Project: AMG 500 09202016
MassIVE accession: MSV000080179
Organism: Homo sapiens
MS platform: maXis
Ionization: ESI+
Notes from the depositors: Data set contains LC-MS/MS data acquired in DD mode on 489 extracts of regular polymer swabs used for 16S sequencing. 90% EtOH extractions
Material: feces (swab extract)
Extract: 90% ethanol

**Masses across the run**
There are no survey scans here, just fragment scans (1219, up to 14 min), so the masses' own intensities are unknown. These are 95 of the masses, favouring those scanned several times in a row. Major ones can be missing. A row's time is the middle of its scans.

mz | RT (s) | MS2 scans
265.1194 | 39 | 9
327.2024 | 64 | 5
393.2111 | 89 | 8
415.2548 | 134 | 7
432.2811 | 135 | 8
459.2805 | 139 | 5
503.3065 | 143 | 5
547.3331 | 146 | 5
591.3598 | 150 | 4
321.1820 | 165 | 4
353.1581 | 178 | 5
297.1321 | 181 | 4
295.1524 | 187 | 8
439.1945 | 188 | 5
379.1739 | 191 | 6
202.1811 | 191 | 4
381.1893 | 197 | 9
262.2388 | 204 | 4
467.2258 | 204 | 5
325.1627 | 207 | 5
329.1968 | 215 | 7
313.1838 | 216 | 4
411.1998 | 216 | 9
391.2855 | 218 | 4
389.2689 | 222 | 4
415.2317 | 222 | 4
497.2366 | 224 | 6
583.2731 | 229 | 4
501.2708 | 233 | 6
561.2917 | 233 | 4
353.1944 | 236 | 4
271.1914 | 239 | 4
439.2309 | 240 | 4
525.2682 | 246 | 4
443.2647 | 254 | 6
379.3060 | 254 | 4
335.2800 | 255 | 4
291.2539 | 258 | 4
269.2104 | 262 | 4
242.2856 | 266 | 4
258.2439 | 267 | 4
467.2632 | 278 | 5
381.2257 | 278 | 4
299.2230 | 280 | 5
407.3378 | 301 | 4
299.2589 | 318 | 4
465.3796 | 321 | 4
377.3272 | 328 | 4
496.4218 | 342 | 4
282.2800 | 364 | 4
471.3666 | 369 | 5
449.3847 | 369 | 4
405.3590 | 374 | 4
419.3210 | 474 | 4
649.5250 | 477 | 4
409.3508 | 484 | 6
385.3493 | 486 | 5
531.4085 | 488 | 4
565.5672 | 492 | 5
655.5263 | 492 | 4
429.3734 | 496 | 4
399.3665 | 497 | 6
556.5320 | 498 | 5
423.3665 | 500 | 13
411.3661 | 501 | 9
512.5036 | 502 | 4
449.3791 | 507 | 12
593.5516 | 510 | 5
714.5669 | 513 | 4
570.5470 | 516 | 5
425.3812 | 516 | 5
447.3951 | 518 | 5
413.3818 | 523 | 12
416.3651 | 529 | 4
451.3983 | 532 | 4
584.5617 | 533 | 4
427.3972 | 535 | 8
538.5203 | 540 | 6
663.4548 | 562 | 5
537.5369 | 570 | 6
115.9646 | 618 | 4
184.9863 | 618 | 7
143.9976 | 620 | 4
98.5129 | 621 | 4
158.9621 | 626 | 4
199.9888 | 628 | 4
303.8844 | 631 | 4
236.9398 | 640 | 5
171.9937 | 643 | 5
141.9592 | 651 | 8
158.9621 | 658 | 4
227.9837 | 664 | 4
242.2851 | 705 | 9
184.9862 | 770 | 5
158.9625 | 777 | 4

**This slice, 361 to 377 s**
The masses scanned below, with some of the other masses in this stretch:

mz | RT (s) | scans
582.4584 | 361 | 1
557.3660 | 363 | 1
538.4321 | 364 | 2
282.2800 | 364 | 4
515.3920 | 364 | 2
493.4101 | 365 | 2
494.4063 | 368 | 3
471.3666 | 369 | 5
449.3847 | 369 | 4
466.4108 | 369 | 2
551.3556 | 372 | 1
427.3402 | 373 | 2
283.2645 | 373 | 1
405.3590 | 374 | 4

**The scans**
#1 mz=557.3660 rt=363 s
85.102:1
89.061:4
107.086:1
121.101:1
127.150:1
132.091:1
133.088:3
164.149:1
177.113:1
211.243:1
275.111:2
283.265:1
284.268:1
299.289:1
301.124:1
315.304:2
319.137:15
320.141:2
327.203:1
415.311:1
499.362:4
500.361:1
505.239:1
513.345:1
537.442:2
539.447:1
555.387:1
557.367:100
Tentatively CCCCCCCCCCCCCCCC(=O)OCCOCCOCCOCCOCCOCC(=O)O or a related isomer (C28H54O9, [M+Na]+). Class: Carboxylic acids and derivatives. This scan alone may not settle the call.
Fragment ions: 85.102 = C6H13+; 89.061 = C4H9O2+; 107.086 = C8H11+; 121.101 = C9H13+; 327.203 = C14H31O8+; 557.367 = precursor

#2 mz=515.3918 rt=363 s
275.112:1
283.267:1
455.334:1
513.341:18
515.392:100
Composition C27H56NaO7+; not identified further. Another ion of the same compound would help confirm this.

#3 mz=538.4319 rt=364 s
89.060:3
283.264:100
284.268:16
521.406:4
[M+NH4]+ of C28H56O8; probably CCCCCCCCCCCCCCCC(=O)OCCOCCOCCOCCOCCOCCO or a near isomer.
Fragment ions: 283.264 = C18H35O2+; 521.406 = C28H57O8+ loss of NH3

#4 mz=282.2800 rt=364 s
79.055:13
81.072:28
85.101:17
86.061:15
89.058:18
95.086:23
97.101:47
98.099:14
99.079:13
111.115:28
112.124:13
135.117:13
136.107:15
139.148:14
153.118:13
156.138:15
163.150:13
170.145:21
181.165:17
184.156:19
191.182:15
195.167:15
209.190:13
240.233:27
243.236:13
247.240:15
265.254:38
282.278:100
Composition C18H36NO+; not identified further. Possibly formed in the source.

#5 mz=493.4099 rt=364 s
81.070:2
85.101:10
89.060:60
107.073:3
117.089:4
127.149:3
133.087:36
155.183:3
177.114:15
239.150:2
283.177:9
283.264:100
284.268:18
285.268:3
Composition C27H57O7+; not identified further. This scan alone may not settle the call. Some main peaks are unassigned, so the spectrum may be mixed.

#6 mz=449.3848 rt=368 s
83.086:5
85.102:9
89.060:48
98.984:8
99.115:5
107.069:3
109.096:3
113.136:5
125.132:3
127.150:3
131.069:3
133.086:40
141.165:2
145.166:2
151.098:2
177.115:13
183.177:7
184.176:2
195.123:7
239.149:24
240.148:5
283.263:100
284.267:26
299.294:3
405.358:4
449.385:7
Composition C25H53O6+; not identified further. Some main peaks are unassigned, so the spectrum may be mixed.

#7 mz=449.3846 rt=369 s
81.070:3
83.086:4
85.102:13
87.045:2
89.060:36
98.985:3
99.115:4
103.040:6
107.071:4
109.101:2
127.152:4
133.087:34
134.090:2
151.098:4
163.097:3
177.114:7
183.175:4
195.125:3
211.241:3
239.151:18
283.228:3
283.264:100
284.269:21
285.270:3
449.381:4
Best ion formula, uncertain: C25H53O6+. This scan alone may not settle the call.

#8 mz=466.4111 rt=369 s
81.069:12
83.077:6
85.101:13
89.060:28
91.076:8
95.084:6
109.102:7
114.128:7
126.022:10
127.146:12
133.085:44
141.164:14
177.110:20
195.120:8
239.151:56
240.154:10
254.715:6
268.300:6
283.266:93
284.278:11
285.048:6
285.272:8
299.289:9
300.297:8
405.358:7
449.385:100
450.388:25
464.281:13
Best ion formula, uncertain: C25H56NO6+. This scan alone may not settle the call.

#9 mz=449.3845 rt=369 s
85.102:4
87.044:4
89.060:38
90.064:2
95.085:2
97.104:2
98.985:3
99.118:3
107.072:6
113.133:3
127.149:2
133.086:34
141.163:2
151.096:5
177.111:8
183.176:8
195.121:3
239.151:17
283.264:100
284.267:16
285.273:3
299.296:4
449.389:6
Composition C25H53O6+; not identified further. Some main peaks are unassigned, so the spectrum may be mixed.

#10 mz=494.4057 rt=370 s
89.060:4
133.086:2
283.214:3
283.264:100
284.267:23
Composition C26H56NO7+; not identified further. Some main peaks are unassigned, so the spectrum may be mixed.

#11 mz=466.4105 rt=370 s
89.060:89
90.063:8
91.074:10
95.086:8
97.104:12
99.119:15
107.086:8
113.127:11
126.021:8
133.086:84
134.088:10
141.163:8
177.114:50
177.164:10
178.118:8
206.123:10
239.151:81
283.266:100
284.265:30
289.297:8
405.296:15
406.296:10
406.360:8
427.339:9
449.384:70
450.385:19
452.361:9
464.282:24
C25H56NO6+; most likely C25H52O6 as [M+NH4]+. No structure assigned.

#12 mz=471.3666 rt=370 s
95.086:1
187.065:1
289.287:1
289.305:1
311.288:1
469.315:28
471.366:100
Appears at about the same time as scan 11, and together they fit one molecule, C25H52O6, as [M+NH4]+ there and [M+Na]+ here. The ion is then C25H52NaO6+.

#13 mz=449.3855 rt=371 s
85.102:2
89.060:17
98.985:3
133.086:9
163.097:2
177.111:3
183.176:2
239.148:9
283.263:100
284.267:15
Comes out with scan 11, and together they fit one molecule, C25H52O6, as [M+NH4]+ there and [M+H]+ here. That would make the ion C25H53O6+.

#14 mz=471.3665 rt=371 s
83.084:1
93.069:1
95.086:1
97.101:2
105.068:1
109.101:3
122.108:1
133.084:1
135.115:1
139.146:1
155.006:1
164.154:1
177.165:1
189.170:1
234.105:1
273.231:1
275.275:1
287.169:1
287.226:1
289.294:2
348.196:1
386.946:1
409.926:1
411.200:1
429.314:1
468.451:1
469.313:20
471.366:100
Comes out with scan 11, and the two masses fit one molecule, C25H52O6, as [M+NH4]+ there and [M+Na]+ here. So this ion is probably C25H52NaO6+.

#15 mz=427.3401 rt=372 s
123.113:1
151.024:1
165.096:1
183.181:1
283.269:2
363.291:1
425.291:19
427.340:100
Composition C23H48NaO5+; not identified further. Another ion of the same compound would help confirm this.

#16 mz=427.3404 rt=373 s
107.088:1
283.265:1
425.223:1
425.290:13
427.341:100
Composition C23H48NaO5+; not identified further. Another ion of the same compound would help confirm this.

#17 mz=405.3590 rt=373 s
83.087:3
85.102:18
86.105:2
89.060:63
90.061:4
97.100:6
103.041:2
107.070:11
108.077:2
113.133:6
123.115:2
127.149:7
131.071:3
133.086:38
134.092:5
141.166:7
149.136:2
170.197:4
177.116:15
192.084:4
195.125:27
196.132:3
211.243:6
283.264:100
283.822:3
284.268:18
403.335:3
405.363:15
Best ion formula, uncertain: C23H49O5+. This scan alone may not settle the call.

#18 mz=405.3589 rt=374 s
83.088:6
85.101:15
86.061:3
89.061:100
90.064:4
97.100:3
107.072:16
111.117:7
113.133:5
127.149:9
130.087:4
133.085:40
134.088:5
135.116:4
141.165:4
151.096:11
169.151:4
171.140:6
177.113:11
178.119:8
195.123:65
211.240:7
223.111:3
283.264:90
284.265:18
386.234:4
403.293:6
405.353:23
Best ion formula, uncertain: C23H49O5+. This scan alone may not settle the call.

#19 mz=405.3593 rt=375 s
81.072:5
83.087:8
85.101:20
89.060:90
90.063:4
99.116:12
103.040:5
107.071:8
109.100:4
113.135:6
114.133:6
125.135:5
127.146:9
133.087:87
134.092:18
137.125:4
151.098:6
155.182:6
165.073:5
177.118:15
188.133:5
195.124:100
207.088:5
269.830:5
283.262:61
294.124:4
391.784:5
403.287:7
Low-mass fragments fit 99.116 C7H15+, 89.060 C4H9O2+, 85.101 C6H13+. Commonly read as 89.060 (polyethylene glycol unit), though other structures fit.

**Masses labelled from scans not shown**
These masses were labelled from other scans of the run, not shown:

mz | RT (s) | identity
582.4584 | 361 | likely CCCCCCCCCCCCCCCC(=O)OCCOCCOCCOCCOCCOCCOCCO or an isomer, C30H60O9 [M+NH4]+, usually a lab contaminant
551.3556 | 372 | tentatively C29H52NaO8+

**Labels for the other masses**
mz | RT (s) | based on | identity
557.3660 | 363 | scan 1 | tentatively CCCCCCCCCCCCCCCC(=O)OCCOCCOCCOCCOCCOCC(=O)O or an isomer, C28H54O9 [M+Na]+, usually a lab contaminant
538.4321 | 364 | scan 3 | likely CCCCCCCCCCCCCCCC(=O)OCCOCCOCCOCCOCCOCCO or an isomer, C28H56O8 [M+NH4]+, usually a lab contaminant
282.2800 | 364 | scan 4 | probably C18H36NO+
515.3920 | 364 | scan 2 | probably C27H56NaO7+
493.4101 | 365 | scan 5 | probably C27H57O7+ (the spectrum may be mixed)
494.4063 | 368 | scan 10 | probably C26H56NO7+ (the spectrum may be mixed)
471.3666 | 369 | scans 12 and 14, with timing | probably [M+Na]+ of the molecule that gives 466.4108 (C25H52O6)
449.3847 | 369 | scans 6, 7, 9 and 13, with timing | probably [M+H]+ of the molecule that gives 466.4108 (C25H52O6)
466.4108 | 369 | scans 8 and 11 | probably C25H52O6 [M+NH4]+
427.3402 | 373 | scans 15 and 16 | probably C23H48NaO5+
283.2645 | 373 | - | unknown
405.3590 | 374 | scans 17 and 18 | tentatively C23H49O5+

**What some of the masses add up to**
- At 369 s, 3 masses probably come from one molecule, C25H52O6: 466.4108 [M+NH4]+, 449.3847 [M+H]+ and 471.3666 [M+Na]+.